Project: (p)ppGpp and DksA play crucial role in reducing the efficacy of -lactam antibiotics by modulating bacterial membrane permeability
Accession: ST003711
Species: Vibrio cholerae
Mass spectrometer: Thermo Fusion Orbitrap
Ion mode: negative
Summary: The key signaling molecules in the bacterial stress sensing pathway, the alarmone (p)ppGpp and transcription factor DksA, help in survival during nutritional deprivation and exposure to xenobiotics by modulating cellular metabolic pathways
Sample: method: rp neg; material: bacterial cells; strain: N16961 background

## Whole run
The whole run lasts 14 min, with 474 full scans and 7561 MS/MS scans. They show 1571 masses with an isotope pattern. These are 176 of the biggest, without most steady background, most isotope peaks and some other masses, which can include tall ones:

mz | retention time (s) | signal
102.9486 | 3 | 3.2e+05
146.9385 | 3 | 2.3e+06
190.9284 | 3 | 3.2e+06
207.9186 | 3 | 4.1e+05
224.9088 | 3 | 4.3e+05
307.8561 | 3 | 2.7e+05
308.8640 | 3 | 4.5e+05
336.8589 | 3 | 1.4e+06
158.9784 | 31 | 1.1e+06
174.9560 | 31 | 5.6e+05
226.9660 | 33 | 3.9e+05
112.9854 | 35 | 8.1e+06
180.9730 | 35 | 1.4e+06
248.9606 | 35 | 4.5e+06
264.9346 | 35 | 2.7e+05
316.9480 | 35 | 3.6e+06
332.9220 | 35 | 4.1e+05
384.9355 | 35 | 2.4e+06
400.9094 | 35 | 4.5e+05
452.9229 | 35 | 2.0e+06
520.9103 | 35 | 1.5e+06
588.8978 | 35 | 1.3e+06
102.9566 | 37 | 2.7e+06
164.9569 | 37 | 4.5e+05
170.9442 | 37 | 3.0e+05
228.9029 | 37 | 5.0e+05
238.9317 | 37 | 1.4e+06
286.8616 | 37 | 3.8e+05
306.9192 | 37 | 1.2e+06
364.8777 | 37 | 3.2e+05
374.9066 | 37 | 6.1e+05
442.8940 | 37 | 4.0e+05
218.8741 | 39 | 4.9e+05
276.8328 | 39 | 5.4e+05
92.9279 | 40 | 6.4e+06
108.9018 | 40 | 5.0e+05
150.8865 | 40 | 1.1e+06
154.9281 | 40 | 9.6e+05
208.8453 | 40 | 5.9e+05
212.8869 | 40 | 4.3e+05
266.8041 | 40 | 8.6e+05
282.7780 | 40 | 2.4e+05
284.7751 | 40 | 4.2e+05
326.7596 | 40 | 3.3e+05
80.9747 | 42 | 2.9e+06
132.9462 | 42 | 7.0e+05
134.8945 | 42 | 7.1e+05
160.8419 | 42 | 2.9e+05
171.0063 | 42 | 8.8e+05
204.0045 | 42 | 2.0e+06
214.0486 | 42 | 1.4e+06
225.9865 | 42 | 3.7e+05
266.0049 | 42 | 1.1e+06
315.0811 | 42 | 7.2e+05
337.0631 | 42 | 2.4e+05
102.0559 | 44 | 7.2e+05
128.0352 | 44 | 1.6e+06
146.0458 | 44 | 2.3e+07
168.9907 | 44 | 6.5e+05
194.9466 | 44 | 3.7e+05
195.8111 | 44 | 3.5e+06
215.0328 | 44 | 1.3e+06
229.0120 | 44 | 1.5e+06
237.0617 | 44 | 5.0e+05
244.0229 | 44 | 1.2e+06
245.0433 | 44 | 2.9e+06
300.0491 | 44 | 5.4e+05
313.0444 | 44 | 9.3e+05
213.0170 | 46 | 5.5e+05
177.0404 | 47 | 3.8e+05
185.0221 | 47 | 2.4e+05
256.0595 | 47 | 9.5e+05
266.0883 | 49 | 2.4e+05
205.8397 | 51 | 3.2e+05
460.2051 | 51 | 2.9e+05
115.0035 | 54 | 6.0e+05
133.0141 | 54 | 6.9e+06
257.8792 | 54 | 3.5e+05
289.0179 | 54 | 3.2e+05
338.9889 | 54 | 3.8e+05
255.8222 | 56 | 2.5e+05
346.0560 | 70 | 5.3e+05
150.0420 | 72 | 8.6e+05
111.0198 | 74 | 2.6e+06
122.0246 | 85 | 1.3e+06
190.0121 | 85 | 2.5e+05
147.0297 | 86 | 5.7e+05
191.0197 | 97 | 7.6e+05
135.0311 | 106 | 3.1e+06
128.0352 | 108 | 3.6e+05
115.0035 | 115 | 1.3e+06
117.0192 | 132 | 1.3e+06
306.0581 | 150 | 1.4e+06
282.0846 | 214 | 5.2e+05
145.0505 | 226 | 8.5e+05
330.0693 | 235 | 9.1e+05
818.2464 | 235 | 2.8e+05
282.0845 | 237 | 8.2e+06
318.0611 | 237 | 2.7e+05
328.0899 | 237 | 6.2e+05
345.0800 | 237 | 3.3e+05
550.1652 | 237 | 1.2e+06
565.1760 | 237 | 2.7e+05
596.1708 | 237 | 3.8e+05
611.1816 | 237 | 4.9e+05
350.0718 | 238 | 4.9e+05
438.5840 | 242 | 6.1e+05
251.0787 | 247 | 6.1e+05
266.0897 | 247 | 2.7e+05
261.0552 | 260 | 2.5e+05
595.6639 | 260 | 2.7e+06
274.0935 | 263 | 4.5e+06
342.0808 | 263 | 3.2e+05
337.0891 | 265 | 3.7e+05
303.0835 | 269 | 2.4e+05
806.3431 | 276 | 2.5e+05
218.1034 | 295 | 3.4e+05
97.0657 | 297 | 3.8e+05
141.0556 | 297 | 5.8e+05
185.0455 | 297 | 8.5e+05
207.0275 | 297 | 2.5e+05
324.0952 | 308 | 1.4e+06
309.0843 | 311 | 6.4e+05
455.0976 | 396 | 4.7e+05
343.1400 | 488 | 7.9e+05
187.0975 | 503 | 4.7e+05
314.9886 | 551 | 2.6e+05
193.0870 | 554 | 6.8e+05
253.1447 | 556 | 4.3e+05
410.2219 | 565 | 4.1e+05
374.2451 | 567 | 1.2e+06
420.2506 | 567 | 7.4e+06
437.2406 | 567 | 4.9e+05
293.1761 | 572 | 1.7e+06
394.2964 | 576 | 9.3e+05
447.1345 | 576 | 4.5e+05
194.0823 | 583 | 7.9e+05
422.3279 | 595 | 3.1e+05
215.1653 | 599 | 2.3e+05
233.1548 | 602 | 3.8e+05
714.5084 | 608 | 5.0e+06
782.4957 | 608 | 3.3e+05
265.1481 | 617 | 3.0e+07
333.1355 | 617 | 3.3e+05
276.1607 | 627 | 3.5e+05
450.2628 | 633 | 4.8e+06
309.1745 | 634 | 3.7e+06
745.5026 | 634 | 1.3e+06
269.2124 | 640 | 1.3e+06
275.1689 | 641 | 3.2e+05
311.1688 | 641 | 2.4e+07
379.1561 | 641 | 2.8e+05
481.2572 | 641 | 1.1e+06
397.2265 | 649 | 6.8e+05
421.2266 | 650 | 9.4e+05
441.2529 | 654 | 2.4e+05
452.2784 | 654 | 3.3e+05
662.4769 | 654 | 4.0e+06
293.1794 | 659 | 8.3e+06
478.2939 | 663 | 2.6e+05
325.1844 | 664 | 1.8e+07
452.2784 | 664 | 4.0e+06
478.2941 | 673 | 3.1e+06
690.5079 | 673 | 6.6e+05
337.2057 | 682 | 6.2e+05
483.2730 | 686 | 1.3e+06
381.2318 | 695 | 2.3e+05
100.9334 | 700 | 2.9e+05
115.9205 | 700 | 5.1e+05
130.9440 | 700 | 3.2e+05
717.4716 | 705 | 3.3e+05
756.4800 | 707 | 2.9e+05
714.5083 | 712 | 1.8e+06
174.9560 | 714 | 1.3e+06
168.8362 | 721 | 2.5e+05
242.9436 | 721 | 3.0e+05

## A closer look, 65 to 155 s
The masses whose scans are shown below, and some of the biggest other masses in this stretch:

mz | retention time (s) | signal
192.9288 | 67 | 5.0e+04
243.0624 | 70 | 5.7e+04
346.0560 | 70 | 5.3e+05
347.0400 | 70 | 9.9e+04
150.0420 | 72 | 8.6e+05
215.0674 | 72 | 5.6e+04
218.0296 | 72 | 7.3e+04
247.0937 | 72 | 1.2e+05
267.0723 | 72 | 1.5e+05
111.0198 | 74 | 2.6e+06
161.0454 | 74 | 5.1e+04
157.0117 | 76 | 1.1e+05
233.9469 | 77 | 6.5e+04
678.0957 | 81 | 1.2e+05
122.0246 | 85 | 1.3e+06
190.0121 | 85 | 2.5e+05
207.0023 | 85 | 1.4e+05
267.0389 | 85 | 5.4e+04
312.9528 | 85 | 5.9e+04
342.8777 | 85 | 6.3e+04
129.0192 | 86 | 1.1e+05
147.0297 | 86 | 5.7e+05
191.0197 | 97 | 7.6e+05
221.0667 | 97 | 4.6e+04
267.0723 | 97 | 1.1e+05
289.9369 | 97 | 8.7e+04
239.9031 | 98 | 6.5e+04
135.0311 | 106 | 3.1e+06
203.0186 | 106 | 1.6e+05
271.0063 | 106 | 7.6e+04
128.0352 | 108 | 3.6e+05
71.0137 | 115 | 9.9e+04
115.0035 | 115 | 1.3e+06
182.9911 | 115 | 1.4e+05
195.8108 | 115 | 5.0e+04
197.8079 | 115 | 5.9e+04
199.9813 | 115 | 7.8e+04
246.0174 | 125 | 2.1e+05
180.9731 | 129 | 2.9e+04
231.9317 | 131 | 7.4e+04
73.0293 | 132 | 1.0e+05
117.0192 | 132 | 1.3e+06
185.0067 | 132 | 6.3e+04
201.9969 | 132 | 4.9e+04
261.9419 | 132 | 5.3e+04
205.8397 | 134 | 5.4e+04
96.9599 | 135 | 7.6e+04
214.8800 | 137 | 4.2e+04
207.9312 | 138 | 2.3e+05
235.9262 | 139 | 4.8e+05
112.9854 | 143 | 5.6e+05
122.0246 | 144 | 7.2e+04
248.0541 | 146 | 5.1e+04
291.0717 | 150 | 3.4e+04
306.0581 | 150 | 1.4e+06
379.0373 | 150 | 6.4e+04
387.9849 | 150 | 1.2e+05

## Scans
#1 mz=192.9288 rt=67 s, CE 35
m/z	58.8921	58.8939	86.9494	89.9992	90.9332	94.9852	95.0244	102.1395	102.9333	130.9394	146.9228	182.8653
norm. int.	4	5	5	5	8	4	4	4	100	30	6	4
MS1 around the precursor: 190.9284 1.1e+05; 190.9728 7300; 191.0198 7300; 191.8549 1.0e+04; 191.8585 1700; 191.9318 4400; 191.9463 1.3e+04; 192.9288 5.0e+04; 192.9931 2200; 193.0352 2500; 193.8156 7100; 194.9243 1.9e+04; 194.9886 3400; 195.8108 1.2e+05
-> Reads as inorganic or metal-containing ion.

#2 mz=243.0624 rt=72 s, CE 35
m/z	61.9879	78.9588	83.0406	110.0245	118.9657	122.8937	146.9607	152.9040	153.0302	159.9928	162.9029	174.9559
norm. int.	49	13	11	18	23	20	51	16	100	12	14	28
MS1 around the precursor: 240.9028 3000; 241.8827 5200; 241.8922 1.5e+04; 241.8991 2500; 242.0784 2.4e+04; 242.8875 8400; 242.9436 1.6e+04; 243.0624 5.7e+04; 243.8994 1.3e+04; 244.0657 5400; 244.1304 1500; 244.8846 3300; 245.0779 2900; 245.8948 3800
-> Composition C9H11N2O6-; not identified further.

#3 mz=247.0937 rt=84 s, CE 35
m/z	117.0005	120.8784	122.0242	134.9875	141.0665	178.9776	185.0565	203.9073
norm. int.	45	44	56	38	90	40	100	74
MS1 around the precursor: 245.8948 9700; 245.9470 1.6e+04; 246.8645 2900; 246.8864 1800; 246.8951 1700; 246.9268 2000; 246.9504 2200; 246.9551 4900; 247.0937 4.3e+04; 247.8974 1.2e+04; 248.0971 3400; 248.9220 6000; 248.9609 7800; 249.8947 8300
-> C9H15N2O6-; most likely C9H16N2O6 as [M-H]-. No structure assigned. Likely class: Carboxylic acids and derivatives.
Chance of each structure for C9H16N2O6 [M-H]-:
  0.08 Glu-Thr, CC(O)C(NC(=O)C(N)CCC(=O)O)C(=O)O
  0.03 gamma-glutamylthreonine, CC(O)C(NC(=O)CCC(N)C(=O)O)C(=O)O
  0.89 something else
Fragment ions:
  m/z 185.0565 C7H9N2O4- (loss of C2H6O2)
  m/z 141.0665 C6H9N2O2-
  m/z 122.0242 C6H4NO2-

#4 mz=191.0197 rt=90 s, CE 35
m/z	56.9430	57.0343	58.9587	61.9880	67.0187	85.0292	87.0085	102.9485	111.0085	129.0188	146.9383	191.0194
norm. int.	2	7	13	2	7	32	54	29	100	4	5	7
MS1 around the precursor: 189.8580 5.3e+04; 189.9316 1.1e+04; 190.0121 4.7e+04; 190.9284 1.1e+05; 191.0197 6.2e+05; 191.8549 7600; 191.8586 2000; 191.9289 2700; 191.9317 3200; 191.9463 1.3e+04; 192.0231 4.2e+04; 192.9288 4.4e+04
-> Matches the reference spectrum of Citric acid. Formula C6H8O7, ion [M-H]-, structure O=C(O)CC(O)(CC(=O)O)C(=O)O. Class: Organic acids and derivatives / Carboxylic acids and derivatives.
Fragment ions:
  m/z 191.0194 precursor
  m/z 129.0188 C5H5O4- (loss of CH2O3)
  m/z 111.0085 C5H3O3- (loss of CH4O4)
  m/z 87.0085 C3H3O3-
  m/z 85.0292 C4H5O2-
  m/z 67.0187 C4H3O-
  m/z 57.0343 C3H5O-

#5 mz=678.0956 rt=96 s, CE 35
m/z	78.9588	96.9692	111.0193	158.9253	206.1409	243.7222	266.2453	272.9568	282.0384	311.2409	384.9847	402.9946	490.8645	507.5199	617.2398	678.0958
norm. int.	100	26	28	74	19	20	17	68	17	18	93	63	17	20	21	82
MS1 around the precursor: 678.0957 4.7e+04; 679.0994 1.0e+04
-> C20H30N3O19P2-; most likely C20H31N3O19P2 as [M-H]-. No structure assigned.
Chance of each structure for C20H31N3O19P2 [M-H]-:
  0.51 UDP-N-acetylmuramic acid, CC(=O)NC1C(OP(=O)(O)OP(=O)(O)OCC2OC(n3ccc(=O)[nH]c3=O)C(O)C2O)OC(CO)C(O)C1OC(C)C(=O)O
  0.07 CC(=O)NC1C(OP(=O)(O)OP(=O)(O)OCC2OC(n3ccc(=O)[nH]c3=O)C(O)C2O)OC(CO)C(O)C1OC(=O)CCO
  0.42 something else
Fragment ions:
  m/z 678.0958 precursor
  m/z 282.0384 C8H13NO8P-
  m/z 272.9568 C5H7O9P2-
  m/z 111.0193 C4H3N2O2-
  m/z 96.9692 H2O4P-
  m/z 78.9588 O3P-

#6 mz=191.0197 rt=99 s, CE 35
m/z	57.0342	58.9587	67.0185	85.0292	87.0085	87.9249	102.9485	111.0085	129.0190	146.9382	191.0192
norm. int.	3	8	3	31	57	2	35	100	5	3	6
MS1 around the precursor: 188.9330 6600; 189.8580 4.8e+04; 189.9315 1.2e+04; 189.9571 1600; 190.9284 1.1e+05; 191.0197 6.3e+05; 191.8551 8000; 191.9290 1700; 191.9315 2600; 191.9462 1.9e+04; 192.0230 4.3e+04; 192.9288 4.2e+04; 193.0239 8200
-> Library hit: Citric acid; C6H8O7; [M-H]-; O=C(O)CC(O)(CC(=O)O)C(=O)O. (Organic acids and derivatives > Carboxylic acids and derivatives).
Fragment ions:
  m/z 191.0192 precursor
  m/z 129.0190 C5H5O4- (loss of CH2O3)
  m/z 111.0085 C5H3O3- (loss of CH4O4)
  m/z 87.0085 C3H3O3-
  m/z 85.0292 C4H5O2-
  m/z 57.0342 C3H5O-

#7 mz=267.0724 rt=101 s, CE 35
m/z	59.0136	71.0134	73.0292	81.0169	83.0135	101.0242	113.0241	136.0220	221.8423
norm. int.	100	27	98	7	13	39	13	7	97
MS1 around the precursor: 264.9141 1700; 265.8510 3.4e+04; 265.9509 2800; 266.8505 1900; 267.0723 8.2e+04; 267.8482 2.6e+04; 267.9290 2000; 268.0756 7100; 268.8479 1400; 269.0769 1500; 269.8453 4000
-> Composition C9H15O9-; not identified further.
Fragment ions:
  m/z 113.0241 C5H5O3-
  m/z 101.0242 C4H5O3-
  m/z 83.0135 C4H3O2-
  m/z 73.0292 C3H5O2-
  m/z 71.0134 C3H3O2-
  m/z 59.0136 C2H3O2-

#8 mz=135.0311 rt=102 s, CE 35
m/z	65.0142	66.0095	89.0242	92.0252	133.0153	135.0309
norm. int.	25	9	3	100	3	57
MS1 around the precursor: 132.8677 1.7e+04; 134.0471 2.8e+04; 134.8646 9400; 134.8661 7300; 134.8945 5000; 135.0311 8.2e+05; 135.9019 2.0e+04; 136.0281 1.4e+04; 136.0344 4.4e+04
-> Composition C5H3N4O-; not identified further.
Fragment ions:
  m/z 135.0309 precursor
  m/z 92.0252 C4H2N3- (loss of HNCO)
  m/z 65.0142 C3HN2- (loss of C2H2N2O)

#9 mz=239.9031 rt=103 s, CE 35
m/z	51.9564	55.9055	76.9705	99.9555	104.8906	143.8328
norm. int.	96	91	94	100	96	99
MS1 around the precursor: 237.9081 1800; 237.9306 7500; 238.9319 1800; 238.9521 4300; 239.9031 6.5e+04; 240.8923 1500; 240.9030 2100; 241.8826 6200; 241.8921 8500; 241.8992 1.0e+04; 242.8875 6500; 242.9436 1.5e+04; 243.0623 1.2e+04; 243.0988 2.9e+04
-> Reads as inorganic or metal-containing ion.

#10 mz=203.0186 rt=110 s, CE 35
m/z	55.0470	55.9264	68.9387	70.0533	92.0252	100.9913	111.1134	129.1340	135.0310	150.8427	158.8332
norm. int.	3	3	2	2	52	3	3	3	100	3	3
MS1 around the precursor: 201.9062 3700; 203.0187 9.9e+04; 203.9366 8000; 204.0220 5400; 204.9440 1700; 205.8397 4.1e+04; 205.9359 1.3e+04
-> C6H4N4NaO3-; most likely C5H4N4O as [M-H+HCOONa]-. No structure assigned. Likely class: Imidazopyrimidines. This ion alone may not settle the call.
Fragment ions:
  m/z 135.0310 C5H3N4O- (loss of CHNaO2)
  m/z 92.0252 C4H2N3-

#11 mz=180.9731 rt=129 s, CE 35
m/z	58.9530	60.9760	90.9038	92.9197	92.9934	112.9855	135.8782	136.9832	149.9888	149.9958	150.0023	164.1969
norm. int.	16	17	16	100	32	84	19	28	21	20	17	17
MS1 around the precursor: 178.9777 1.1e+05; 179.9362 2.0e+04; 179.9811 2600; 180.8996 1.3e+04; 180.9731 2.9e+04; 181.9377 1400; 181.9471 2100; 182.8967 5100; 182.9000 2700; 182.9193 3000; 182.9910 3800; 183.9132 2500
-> Ion formula probably C3HF3NaO4-. This ion alone may not settle the call. Much of the strong signal is not assigned to this ion.

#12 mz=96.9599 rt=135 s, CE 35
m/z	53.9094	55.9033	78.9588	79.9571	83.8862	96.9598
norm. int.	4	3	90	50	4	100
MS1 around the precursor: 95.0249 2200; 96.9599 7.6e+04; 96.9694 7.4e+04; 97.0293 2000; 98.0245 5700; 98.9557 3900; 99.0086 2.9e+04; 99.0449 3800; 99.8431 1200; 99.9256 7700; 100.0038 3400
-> Reads as inorganic or metal-containing ion. This scan alone may not settle the call.

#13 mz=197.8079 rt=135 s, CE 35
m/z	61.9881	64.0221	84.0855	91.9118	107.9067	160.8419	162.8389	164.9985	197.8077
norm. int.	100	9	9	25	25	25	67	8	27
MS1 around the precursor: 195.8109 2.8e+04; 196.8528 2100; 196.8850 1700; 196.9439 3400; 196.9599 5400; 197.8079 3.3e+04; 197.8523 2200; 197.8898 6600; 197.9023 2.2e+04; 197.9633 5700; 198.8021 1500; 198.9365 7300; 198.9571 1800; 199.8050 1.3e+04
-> Reads as inorganic or metal-containing ion. This scan alone may not settle the call. The spectrum may be mixed.

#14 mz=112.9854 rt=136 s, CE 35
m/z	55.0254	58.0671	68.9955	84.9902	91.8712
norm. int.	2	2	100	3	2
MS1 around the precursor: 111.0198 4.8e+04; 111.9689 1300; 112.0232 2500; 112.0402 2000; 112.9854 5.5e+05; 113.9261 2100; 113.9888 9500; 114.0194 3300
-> Likely Trifluoroacetic acid, O=C(O)C(F)(F)F (C2HF3O2, [M-H]-). This scan alone may not settle the call.
Chance of each structure for C2HF3O2 [M-H]-:
  0.76 Trifluoroacetic acid, O=C(O)C(F)(F)F
  0.24 something else
Fragment ions:
  m/z 68.9955 CF3- (loss of CO2)

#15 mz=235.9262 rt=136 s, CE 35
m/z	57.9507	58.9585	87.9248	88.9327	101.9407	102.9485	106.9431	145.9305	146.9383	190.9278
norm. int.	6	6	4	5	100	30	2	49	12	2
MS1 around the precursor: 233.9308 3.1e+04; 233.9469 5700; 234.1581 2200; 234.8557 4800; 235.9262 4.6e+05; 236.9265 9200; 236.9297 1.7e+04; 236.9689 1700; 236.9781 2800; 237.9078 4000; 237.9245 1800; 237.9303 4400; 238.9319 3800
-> Reads as inorganic or metal-containing ion.

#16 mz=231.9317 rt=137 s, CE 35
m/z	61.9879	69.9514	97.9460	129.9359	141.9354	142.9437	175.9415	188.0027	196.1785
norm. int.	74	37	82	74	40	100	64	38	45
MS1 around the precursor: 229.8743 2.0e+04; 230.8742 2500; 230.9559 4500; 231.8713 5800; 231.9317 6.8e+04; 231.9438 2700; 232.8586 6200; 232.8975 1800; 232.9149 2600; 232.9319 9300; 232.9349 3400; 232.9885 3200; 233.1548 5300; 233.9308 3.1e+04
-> Reads as inorganic or metal-containing ion.

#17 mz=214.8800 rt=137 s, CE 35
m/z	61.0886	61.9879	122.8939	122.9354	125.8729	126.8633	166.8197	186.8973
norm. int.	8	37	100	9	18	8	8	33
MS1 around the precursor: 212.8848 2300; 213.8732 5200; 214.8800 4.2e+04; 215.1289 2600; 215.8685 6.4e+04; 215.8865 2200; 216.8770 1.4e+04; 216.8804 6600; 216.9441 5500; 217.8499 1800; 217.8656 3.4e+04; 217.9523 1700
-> Reads as inorganic or metal-containing ion. This scan alone may not settle the call.

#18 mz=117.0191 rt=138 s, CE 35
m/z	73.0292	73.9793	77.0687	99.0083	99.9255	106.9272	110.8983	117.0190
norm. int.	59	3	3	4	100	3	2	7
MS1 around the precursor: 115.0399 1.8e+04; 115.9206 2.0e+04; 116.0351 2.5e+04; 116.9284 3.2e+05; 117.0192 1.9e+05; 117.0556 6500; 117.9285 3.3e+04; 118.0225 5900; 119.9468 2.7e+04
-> Likely Succinic acid, O=C(O)CCC(=O)O (C4H6O4, [M-H]-). The spectrum may be mixed.

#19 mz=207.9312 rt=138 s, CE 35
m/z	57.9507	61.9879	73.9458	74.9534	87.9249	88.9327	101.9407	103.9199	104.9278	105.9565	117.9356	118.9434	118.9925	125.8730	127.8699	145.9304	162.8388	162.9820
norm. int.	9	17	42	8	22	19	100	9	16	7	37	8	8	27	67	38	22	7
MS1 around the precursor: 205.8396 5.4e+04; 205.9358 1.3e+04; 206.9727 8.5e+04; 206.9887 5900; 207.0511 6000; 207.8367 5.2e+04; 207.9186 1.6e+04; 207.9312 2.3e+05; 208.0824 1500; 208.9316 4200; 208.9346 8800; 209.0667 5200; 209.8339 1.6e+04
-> Reads as inorganic or metal-containing ion.

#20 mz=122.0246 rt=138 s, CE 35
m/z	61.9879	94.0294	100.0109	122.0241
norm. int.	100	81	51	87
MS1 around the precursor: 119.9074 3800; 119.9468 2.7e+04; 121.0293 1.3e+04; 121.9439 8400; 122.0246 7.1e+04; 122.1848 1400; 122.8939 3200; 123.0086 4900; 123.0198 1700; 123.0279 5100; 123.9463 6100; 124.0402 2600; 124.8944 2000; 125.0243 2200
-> Ion formula probably C6H4NO2-. This scan alone may not settle the call.

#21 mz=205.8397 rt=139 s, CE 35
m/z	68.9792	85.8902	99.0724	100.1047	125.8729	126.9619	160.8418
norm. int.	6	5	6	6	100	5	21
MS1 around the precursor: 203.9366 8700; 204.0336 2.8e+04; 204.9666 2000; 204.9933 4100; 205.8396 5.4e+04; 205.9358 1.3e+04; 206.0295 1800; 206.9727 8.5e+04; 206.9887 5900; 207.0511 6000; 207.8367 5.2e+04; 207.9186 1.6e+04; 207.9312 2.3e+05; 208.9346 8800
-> Reads as inorganic or metal-containing ion.

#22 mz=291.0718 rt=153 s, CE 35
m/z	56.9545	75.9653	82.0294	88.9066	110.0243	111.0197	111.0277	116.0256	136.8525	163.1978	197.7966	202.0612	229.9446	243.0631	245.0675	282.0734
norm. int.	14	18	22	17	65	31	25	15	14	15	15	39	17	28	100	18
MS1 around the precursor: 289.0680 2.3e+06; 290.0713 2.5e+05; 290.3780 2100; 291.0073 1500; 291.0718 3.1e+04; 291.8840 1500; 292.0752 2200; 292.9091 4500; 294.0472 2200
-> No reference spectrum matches. No confident formula.

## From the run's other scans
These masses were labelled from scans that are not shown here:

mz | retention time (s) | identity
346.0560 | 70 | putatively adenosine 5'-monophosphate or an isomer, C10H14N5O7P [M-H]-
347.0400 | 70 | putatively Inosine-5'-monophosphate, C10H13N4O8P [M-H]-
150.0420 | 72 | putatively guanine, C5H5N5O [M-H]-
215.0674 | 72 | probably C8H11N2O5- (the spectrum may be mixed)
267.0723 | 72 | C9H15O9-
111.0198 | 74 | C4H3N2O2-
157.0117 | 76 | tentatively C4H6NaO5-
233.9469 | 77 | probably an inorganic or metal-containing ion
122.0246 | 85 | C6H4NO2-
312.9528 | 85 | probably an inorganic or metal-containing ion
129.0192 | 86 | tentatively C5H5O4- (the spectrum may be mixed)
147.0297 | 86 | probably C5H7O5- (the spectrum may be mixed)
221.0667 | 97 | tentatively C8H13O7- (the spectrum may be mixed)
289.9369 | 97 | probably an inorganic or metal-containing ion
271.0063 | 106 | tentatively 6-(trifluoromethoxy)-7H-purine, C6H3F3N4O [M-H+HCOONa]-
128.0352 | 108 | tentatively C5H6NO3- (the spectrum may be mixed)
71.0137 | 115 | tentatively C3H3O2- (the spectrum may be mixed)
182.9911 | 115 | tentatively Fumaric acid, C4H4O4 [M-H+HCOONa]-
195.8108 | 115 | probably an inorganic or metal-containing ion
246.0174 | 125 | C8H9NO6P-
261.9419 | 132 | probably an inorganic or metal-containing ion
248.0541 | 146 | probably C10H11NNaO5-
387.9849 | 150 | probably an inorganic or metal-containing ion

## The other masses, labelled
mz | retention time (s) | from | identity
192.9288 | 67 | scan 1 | probably an inorganic or metal-containing ion
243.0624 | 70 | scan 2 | probably C9H11N2O6-
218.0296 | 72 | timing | probably [M-H+HCOONa]- of the molecule that gives 150.0420 (putatively guanine)
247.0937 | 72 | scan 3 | probably C9H16N2O6 [M-H]-
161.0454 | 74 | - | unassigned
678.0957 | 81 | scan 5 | probably C20H31N3O19P2 [M-H]-
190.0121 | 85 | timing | probably [M-H+HCOONa]- of the molecule that gives 122.0246 (C6H5NO2)
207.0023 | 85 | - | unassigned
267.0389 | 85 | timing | probably [2M+Na-2H]- of the molecule that gives 122.0246 (C6H5NO2)
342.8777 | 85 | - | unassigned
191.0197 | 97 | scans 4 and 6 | putatively Citric acid, C6H8O7 [M-H]-
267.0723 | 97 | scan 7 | C9H15O9-
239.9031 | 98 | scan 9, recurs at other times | probably an inorganic or metal-containing ion (perhaps background, or a peak's tail)
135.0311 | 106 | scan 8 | C5H3N4O-
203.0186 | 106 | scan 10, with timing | probably C5H4N4O [M-H+HCOONa]-, though it may just be [M-H]- of the molecule that gives 271.0063 (tentatively 6-(trifluoromethoxy)-7H-purine)
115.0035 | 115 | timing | probably [M-H]- of the molecule that gives 182.9911 (tentatively Fumaric acid)
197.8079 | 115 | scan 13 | probably an inorganic or metal-containing ion
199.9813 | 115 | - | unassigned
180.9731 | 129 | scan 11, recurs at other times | tentatively C3HF3NaO4- (the spectrum may be mixed) (perhaps background, or a peak's tail)
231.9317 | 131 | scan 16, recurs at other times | probably an inorganic or metal-containing ion (perhaps background, or a peak's tail)
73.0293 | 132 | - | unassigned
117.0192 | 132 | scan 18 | likely Succinic acid, C4H6O4 [M-H]- (the spectrum may be mixed)
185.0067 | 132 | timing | probably [M-H+HCOONa]- of the molecule that gives 117.0192 (likely Succinic acid)
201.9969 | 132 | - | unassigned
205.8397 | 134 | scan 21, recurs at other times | probably an inorganic or metal-containing ion (perhaps background, or a peak's tail)
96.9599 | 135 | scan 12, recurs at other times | probably an inorganic or metal-containing ion (perhaps background, or a peak's tail)
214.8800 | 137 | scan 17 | probably an inorganic or metal-containing ion
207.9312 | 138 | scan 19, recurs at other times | probably an inorganic or metal-containing ion (perhaps background, or a peak's tail)
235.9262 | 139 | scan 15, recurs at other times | probably an inorganic or metal-containing ion (perhaps background, or a peak's tail)
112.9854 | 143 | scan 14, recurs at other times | likely Trifluoroacetic acid, C2HF3O2 [M-H]-, usually a lab contaminant (perhaps background, or a peak's tail)
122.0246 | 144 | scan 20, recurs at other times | tentatively C6H4NO2- (perhaps background, or a peak's tail)
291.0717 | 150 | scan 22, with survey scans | probably an isotope peak of 289.0680
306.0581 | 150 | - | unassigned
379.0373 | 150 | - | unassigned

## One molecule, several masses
- At 72 s, 2 masses probably come from one molecule, putatively guanine (C5H5N5O): 150.0420 [M-H]- and 218.0296 [M-H+HCOONa]-.
- At 85 s, 3 masses probably come from one molecule, C6H5NO2: 122.0246 [M-H]-, 190.0121 [M-H+HCOONa]- and 267.0389 [2M+Na-2H]-.
- At 115 s, 2 masses probably come from one molecule, tentatively Fumaric acid (C4H4O4): 182.9911 [M-H+HCOONa]- and 115.0035 [M-H]-.
- At 132 s, 2 masses probably come from one molecule, likely Succinic acid (C4H6O4): 117.0192 [M-H]- and 185.0067 [M-H+HCOONa]-.